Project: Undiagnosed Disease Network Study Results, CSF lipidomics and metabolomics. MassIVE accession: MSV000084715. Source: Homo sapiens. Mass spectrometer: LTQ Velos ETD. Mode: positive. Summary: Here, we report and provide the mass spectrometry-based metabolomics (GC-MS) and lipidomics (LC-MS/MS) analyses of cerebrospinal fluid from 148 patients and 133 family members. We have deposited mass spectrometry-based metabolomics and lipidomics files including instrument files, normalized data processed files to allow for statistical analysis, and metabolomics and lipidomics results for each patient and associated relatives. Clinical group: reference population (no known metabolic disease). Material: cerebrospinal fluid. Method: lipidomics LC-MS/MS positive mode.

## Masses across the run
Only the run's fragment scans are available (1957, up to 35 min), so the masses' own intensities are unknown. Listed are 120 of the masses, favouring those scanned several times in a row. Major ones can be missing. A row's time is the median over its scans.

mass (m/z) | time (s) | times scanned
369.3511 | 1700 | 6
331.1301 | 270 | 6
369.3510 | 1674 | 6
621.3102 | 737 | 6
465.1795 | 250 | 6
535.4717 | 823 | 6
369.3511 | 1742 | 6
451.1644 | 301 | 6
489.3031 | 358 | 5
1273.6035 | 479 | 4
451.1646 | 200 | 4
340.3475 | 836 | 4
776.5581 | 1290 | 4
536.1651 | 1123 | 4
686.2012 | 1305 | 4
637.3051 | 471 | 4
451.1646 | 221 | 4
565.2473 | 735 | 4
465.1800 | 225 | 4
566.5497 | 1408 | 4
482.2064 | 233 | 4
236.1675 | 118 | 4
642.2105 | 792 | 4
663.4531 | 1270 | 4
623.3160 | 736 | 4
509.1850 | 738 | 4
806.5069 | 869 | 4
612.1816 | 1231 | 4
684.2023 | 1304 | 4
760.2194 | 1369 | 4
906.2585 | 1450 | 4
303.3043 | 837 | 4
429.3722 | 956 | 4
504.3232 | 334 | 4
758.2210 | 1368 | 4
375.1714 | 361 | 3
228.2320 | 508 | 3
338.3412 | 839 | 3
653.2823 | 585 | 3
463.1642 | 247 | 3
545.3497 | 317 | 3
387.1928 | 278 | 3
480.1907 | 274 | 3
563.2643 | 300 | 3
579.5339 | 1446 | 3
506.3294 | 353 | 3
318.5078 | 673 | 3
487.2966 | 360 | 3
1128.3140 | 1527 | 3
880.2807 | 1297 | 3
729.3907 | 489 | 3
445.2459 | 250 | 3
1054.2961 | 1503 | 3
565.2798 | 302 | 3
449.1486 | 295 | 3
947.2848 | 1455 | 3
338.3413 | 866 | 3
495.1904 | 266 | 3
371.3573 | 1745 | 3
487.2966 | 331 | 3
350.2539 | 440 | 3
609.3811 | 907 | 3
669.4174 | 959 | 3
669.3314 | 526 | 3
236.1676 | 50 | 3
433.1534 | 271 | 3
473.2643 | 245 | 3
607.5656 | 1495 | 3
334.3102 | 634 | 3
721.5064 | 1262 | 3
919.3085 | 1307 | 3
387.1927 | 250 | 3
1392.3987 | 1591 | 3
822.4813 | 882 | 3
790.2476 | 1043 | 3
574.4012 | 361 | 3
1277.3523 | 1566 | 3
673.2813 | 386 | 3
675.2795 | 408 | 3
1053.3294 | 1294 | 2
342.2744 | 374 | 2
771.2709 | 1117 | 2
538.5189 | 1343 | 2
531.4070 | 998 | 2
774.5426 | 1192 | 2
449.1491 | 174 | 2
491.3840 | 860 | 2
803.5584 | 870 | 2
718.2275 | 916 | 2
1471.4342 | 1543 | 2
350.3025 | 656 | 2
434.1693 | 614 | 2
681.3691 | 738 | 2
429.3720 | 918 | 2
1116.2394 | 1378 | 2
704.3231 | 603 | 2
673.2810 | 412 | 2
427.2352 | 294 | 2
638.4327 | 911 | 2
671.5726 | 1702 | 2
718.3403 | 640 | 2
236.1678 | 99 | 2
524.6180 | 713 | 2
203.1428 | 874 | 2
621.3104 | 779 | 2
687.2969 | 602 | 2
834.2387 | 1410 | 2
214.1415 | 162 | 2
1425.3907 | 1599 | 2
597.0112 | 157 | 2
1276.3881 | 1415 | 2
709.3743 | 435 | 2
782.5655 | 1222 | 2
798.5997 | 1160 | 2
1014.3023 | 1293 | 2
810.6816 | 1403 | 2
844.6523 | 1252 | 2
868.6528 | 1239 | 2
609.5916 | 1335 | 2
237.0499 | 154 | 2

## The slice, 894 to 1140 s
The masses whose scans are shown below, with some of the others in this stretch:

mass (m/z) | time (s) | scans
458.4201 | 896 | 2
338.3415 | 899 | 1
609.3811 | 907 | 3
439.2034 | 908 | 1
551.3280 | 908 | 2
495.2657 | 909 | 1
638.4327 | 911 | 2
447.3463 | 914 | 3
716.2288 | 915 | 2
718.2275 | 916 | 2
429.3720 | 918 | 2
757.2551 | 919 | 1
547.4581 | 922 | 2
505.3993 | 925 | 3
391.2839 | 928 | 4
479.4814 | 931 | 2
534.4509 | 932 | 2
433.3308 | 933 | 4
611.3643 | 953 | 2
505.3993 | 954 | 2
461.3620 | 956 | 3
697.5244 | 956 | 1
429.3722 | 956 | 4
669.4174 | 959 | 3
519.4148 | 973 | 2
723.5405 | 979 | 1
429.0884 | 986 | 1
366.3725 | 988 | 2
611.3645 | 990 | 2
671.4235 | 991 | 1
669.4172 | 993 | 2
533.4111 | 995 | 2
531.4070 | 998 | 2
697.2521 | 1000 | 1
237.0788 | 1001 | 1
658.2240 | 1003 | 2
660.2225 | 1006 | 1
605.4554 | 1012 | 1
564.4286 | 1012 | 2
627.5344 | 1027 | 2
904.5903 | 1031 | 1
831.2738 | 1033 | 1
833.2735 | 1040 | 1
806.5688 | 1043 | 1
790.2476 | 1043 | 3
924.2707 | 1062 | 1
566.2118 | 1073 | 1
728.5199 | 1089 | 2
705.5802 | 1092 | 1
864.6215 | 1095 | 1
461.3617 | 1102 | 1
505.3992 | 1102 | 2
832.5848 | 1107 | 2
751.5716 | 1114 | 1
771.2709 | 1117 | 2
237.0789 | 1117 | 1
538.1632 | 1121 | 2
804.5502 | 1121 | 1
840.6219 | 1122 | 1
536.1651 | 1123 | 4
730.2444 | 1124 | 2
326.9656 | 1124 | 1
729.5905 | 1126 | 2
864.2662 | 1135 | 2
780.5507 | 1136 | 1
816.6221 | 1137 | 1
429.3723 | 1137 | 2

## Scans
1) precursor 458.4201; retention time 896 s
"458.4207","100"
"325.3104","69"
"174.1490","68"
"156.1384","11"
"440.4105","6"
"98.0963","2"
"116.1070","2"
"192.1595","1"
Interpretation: Likely formula C27H55NO4 ([M+H]+, ion C27H56NO4+). Confidence 0.94. Likely class: Fatty Acyls.
Annotated peaks: 156.1384 = C9H18NO+; 174.1490 = C9H20NO2+; 325.3104 = C21H41O2+; 440.4105 = C27H54NO3+ (H2O lost); 458.4207 = precursor
Candidates for C27H55NO4 [M+H]+, with the chance of each: CCCCCCCCCCCCCCCCCC(=O)OC(C)CN(CC(C)O)CC(C)O (in silico): 10%; not listed: 90%

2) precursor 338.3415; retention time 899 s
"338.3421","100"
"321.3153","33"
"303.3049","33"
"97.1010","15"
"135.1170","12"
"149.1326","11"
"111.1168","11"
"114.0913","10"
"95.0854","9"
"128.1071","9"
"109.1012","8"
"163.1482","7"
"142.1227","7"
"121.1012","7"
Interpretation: [M+H]+ of FA 22:1 amide, C22H43NO; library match, given at the level the spectrum supports. Double-bond position and branching are not determined. Class: fatty acid amide.
Annotated peaks: 97.1010 = C7H13+; 109.1012 = C8H13+; 111.1168 = C8H15+; 114.0913 = C6H12NO+; 121.1012 = C9H13+; 128.1071 = C7H14NO+; 135.1170 = C10H15+; 142.1227 = C8H16NO+; 149.1326 = C11H17+; 163.1482 = C12H19+; 303.3049 = C22H39+ (H2O + NH3 lost); 321.3153 = C22H41O+ (NH3 lost); 338.3421 = precursor

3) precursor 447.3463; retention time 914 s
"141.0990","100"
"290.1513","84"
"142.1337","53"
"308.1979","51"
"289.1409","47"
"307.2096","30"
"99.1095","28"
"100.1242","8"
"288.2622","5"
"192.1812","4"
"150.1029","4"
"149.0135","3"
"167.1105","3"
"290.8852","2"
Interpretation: Best ion formula, uncertain: C28H47O4+. This scan alone may not settle the call. Some main peaks are unassigned, so the spectrum may be mixed.

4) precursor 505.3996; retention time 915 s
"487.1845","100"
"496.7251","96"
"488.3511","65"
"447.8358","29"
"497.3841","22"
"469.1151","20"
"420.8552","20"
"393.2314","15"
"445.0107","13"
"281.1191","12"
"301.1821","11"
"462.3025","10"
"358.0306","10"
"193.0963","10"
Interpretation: Best ion formula, uncertain: C30H53N2O4+. This scan alone may not settle the call. Some main peaks are unassigned, so the spectrum may be mixed.

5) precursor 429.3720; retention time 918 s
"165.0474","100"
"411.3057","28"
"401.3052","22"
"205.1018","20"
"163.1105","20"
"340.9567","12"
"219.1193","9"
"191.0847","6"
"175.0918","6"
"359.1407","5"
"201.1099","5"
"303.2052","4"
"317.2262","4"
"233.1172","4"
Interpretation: Ion formula C29H49O2+; adduct and structure open. This scan alone may not settle the call. Some main peaks are unassigned, so the spectrum may be mixed.

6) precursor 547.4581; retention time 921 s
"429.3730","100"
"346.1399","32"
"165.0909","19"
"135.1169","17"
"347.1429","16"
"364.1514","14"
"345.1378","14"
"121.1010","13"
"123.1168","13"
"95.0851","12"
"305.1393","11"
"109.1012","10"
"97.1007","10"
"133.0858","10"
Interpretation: Fragments with one fitting formula: 135.1169 C10H15+, 133.0858 C6H13O3+, 123.1168 C9H15+, 121.1010 C9H13+, 109.1012 C8H13+, 97.1007 C7H13+, 95.0851 C7H11+. Formula: undetermined. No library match.

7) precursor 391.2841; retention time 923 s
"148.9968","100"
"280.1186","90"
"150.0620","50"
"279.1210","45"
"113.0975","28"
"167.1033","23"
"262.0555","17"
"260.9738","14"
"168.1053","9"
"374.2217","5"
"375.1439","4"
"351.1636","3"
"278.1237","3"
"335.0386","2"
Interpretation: Best ion formula, uncertain: C24H39O4+. This scan alone may not settle the call. Some main peaks are unassigned, so the spectrum may be mixed.

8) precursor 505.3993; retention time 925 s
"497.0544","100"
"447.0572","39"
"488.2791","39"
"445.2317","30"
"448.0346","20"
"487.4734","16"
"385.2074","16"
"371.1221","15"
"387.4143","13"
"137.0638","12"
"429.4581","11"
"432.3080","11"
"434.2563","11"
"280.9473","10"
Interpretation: Best ion formula, uncertain: C30H53N2O4+. This scan alone may not settle the call. Some main peaks are unassigned, so the spectrum may be mixed.

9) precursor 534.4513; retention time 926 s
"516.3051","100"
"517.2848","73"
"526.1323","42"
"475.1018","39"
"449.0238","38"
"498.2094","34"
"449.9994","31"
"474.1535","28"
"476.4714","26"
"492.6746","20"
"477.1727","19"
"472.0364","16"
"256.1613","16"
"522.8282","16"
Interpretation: Best ion formula, uncertain: C33H60NO4+. This scan alone may not settle the call. Some main peaks are unassigned, so the spectrum may be mixed.

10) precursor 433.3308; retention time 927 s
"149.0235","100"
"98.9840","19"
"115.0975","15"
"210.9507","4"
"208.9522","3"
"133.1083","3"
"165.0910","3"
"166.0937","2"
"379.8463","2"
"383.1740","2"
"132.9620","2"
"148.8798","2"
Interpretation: Best ion formula, uncertain: C27H45O4+. Confidence 0.58.
Annotated peaks: 149.0235 = C8H5O3+
Candidates for C27H44O4 [M+H]+, with the chance of each: 2-O-decyl 1-O-nonyl benzene-1,2-dicarboxylate, CCCCCCCCCCOC(=O)c1ccccc1C(=O)OCCCCCCCCC: 16%; not listed: 84%

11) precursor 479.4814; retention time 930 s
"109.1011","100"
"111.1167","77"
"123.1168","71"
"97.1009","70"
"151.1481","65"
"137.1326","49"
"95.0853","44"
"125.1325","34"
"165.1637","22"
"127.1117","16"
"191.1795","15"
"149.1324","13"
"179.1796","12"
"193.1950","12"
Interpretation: Formula only (level 4): ion C32H63O2+; adduct uncertain.
Annotated peaks: 95.0853 = C7H11+; 97.1009 = C7H13+; 109.1011 = C8H13+; 111.1167 = C8H15+; 123.1168 = C9H15+; 125.1325 = C9H17+; 127.1117 = C8H15O+; 137.1326 = C10H17+; 149.1324 = C11H17+; 151.1481 = C11H19+; 165.1637 = C12H21+; 179.1796 = C13H23+; 191.1795 = C14H23+; 193.1950 = C14H25+

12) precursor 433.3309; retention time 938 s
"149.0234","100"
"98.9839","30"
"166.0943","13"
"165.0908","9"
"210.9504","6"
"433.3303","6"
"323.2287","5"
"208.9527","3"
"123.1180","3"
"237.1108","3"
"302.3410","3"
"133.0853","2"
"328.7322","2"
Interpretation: Best ion formula, uncertain: C27H45O4+. Confidence 0.58.
Annotated peaks: 149.0234 = C8H5O3+; 165.0908 = C10H13O2+; 433.3303 = precursor
Candidates for C27H44O4 [M+H]+, with the chance of each: 2-O-decyl 1-O-nonyl benzene-1,2-dicarboxylate, CCCCCCCCCCOC(=O)c1ccccc1C(=O)OCCCCCCCCC: 16%; not listed: 84%

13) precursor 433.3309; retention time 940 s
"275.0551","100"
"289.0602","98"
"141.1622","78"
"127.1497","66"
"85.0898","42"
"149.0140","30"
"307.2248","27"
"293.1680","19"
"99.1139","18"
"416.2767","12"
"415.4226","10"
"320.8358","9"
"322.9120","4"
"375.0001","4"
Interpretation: Best ion formula, uncertain: C27H45O4+. This scan alone may not settle the call. Some main peaks are unassigned, so the spectrum may be mixed.

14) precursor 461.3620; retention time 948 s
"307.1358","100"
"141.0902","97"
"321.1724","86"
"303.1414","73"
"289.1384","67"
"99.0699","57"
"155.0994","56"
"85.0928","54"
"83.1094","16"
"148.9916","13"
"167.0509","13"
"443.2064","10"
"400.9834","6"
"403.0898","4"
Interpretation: Best ion formula, uncertain: C29H49O4+. This scan alone may not settle the call. Some main peaks are unassigned, so the spectrum may be mixed.

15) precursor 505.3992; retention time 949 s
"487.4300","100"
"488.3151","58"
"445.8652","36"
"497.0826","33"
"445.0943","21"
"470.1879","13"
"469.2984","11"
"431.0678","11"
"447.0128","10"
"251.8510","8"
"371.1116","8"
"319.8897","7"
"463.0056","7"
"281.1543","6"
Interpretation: Best ion formula, uncertain: C30H53N2O4+. This scan alone may not settle the call. Some main peaks are unassigned, so the spectrum may be mixed.

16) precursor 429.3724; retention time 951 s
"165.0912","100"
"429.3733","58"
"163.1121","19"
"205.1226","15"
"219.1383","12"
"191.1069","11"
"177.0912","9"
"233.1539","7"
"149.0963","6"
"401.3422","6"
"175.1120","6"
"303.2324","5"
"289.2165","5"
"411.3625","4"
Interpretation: Ion formula C29H49O2+; adduct and structure open. Confidence 0.98. Likely class: Prenol lipids.
Annotated peaks: 149.0963 = C10H13O+; 163.1121 = C11H15O+; 165.0912 = C10H13O2+; 175.1120 = C12H15O+; 177.0912 = C11H13O2+; 191.1069 = C12H15O2+; 205.1226 = C13H17O2+; 219.1383 = C14H19O2+; 233.1539 = C15H21O2+; 289.2165 = C19H29O2+; 303.2324 = C20H31O2+; 401.3422 = C27H45O2+ (C2H4 lost); 411.3625 = C29H47O+ (H2O lost); 429.3733 = precursor

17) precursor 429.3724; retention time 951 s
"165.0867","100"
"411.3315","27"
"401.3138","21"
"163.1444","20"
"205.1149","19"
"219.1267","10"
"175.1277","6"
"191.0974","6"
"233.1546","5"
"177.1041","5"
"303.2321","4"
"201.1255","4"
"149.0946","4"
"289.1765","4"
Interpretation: Ion formula C29H49O2+; adduct and structure open. This scan alone may not settle the call. Some main peaks are unassigned, so the spectrum may be mixed.

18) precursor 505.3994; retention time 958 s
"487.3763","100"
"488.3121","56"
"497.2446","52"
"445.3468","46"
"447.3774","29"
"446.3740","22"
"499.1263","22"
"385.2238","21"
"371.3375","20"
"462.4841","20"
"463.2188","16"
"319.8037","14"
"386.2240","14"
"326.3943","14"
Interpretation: Best ion formula, uncertain: C30H53N2O4+. This scan alone may not settle the call. Some main peaks are unassigned, so the spectrum may be mixed.

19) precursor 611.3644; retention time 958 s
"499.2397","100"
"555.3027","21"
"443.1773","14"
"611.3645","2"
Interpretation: Best ion formula, uncertain: C40H52O3P+. Confidence 0.66. Likely class: Benzene and substituted derivatives.
Annotated peaks: 443.1773 = C28H28O3P+; 499.2397 = C32H36O3P+; 555.3027 = C36H44O3P+ (C4H8 lost); 611.3645 = precursor
Candidates for C40H51O3P [M+H]+, with the chance of each: CC(C)(C)c1ccc(OP(Oc2ccc(-c3ccccc3)cc2)Oc2ccc(C(C)(C)C)cc2C(C)(C)C)c(C(C)(C)C)c1 (in silico): 10%; not listed: 90%

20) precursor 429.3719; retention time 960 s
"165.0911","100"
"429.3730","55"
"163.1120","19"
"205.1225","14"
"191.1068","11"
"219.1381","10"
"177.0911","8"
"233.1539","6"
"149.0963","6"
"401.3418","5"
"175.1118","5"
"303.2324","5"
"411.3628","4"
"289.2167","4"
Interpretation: Ion formula C29H49O2+; adduct and structure open. Confidence 0.99. Likely class: Prenol lipids.
Annotated peaks: 149.0963 = C10H13O+; 163.1120 = C11H15O+; 165.0911 = C10H13O2+; 175.1118 = C12H15O+; 177.0911 = C11H13O2+; 191.1068 = C12H15O2+; 205.1225 = C13H17O2+; 219.1381 = C14H19O2+; 233.1539 = C15H21O2+; 289.2167 = C19H29O2+; 303.2324 = C20H31O2+; 401.3418 = C27H45O2+ (C2H4 lost); 411.3628 = C29H47O+ (H2O lost); 429.3730 = precursor

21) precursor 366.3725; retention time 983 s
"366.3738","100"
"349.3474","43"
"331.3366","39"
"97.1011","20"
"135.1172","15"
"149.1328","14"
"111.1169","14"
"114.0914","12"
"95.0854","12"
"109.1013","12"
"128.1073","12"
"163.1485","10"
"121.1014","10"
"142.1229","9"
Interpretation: Likely formula C24H47NO ([M+H]+, ion C24H48NO+). Confidence 0.98. Likely class: Fatty Acyls.
Annotated peaks: 95.0854 = C7H11+; 97.1011 = C7H13+; 109.1013 = C8H13+; 111.1169 = C8H15+; 114.0914 = C6H12NO+; 121.1014 = C9H13+; 128.1073 = C7H14NO+; 135.1172 = C10H15+; 142.1229 = C8H16NO+; 149.1328 = C11H17+; 163.1485 = C12H19+; 331.3366 = C24H43+ (H2O + NH3 lost); 349.3474 = C24H45O+ (NH3 lost); 366.3738 = precursor

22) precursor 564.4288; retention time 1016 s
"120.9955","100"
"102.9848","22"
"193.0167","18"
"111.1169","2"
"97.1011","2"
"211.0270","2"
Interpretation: Ion formula C30H62NO6S+; adduct and structure open. Confidence 0.92.
Annotated peaks: 102.9848 = C3H3O2S+; 120.9955 = C3H5O3S+; 193.0167 = C6H9O5S+

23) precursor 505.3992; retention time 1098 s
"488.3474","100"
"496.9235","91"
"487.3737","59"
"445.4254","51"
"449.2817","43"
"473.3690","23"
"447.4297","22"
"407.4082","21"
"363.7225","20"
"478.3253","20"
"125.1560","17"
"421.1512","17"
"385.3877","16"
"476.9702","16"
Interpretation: Best ion formula, uncertain: C30H53N2O4+. This scan alone may not settle the call.

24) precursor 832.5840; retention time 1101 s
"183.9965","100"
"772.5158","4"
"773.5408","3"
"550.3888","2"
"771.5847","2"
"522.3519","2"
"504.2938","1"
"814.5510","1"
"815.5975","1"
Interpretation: Ion formula C48H83NO8P+; adduct and structure open. This scan alone may not settle the call.

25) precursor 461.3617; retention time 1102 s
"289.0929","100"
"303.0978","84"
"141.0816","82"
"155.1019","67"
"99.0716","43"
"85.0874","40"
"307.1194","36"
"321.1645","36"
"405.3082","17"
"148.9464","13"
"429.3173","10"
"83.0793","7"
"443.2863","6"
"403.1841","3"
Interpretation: Best ion formula, uncertain: C29H49O4+. This scan alone may not settle the call. Some main peaks are unassigned, so the spectrum may be mixed.

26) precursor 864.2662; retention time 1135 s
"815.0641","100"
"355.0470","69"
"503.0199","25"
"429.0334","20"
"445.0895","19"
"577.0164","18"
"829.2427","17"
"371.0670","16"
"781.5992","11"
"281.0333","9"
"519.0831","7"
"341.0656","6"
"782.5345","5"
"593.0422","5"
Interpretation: Likely siloxane background ion. This scan alone may not settle the call. Confidence 0.93.

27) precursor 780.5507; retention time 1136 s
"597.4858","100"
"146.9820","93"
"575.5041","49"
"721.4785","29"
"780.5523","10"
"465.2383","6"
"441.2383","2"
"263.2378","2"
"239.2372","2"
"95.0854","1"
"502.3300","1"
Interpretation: Likely formula C42H80NO8P ([M+Na]+, ion C42H80NNaO8P+). Confidence 0.83. Likely class: Glycerophospholipids.
Annotated peaks: 146.9820 = C2H5NaO4P+; 465.2383 = C23H39NaO6P+; 575.5041 = C37H67O4+; 721.4785 = C39H71NaO8P+ (C3H9N lost); 780.5523 = precursor

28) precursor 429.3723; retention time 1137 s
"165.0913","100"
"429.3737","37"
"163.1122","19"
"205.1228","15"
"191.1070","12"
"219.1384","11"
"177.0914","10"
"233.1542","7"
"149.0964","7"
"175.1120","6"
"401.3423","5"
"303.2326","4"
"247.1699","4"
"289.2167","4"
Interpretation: Ion formula C29H49O2+; adduct and structure open. Confidence 0.99. Likely class: Prenol lipids.
Annotated peaks: 149.0964 = C10H13O+; 163.1122 = C11H15O+; 165.0913 = C10H13O2+; 175.1120 = C12H15O+; 177.0914 = C11H13O2+; 191.1070 = C12H15O2+; 205.1228 = C13H17O2+; 219.1384 = C14H19O2+; 233.1542 = C15H21O2+; 303.2326 = C20H31O2+; 401.3423 = C27H45O2+ (C2H4 lost); 429.3737 = precursor

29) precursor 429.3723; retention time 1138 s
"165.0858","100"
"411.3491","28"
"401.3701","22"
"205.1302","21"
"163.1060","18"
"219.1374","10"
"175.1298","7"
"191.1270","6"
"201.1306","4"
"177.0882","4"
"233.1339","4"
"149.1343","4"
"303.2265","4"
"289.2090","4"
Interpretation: Ion formula C29H49O2+; adduct and structure open. This scan alone may not settle the call. Some main peaks are unassigned, so the spectrum may be mixed.

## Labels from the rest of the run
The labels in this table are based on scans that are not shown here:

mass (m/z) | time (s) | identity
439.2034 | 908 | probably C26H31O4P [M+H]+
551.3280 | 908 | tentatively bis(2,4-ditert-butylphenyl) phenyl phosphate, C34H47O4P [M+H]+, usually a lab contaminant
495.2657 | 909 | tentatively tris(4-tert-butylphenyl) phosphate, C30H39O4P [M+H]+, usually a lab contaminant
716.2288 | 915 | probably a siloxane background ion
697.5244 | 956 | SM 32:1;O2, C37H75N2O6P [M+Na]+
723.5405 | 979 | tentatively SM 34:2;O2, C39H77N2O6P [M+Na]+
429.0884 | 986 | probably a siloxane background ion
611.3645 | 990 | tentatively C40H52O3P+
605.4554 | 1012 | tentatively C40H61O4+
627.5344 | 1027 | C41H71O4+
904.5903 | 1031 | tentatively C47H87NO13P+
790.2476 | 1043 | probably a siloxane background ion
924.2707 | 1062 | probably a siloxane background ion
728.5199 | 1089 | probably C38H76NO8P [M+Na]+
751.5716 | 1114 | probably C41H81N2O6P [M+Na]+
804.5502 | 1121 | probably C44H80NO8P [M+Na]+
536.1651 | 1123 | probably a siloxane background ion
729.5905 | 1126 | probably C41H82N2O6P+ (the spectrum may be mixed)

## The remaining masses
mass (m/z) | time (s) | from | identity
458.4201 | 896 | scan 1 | probably C27H55NO4 [M+H]+
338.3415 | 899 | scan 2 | putatively FA 22:1 amide, C22H43NO [M+H]+, usually a lab contaminant
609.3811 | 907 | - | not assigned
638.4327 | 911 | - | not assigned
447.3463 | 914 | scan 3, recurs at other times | tentatively C28H47O4+ (the spectrum may be mixed) (perhaps background, or a peak's tail)
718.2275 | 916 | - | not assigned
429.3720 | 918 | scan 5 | probably C29H49O2+ (the spectrum may be mixed)
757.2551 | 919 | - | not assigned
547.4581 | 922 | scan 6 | not assigned
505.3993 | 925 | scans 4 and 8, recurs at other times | tentatively C30H53N2O4+ (the spectrum may be mixed) (perhaps background, or a peak's tail)
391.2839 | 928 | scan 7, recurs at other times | tentatively C24H39O4+ (the spectrum may be mixed) (perhaps background, or a peak's tail)
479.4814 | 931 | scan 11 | C32H63O2+
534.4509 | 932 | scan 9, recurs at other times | tentatively C33H60NO4+ (the spectrum may be mixed) (perhaps background, or a peak's tail)
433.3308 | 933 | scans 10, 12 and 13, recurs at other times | tentatively C27H45O4+ (perhaps background, or a peak's tail)
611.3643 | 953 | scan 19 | tentatively C40H52O3P+
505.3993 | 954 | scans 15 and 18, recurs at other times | tentatively C30H53N2O4+ (the spectrum may be mixed) (perhaps background, or a peak's tail)
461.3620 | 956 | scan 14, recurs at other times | tentatively C29H49O4+ (the spectrum may be mixed) (perhaps background, or a peak's tail)
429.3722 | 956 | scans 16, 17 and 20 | C29H49O2+
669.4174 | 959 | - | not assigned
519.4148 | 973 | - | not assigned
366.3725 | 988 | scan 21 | probably C24H47NO [M+H]+
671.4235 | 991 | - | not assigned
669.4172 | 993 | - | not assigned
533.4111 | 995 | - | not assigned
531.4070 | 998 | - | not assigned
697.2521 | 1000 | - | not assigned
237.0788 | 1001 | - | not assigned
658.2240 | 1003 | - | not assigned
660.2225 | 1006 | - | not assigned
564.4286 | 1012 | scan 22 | C30H62NO6S+
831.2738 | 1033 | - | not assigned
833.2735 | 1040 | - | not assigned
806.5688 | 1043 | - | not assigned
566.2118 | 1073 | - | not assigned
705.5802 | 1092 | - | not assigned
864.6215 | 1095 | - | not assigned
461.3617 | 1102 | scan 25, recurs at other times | tentatively C29H49O4+ (the spectrum may be mixed) (perhaps background, or a peak's tail)
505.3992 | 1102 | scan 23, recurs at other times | tentatively C30H53N2O4+ (perhaps background, or a peak's tail)
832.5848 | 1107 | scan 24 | probably C48H83NO8P+
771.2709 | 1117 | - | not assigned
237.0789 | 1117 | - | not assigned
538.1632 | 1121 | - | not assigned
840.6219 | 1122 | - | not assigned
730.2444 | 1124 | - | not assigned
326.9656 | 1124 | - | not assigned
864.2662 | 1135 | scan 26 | probably a siloxane background ion
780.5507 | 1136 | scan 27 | probably C42H80NO8P [M+Na]+
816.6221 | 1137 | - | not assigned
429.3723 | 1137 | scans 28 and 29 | C29H49O2+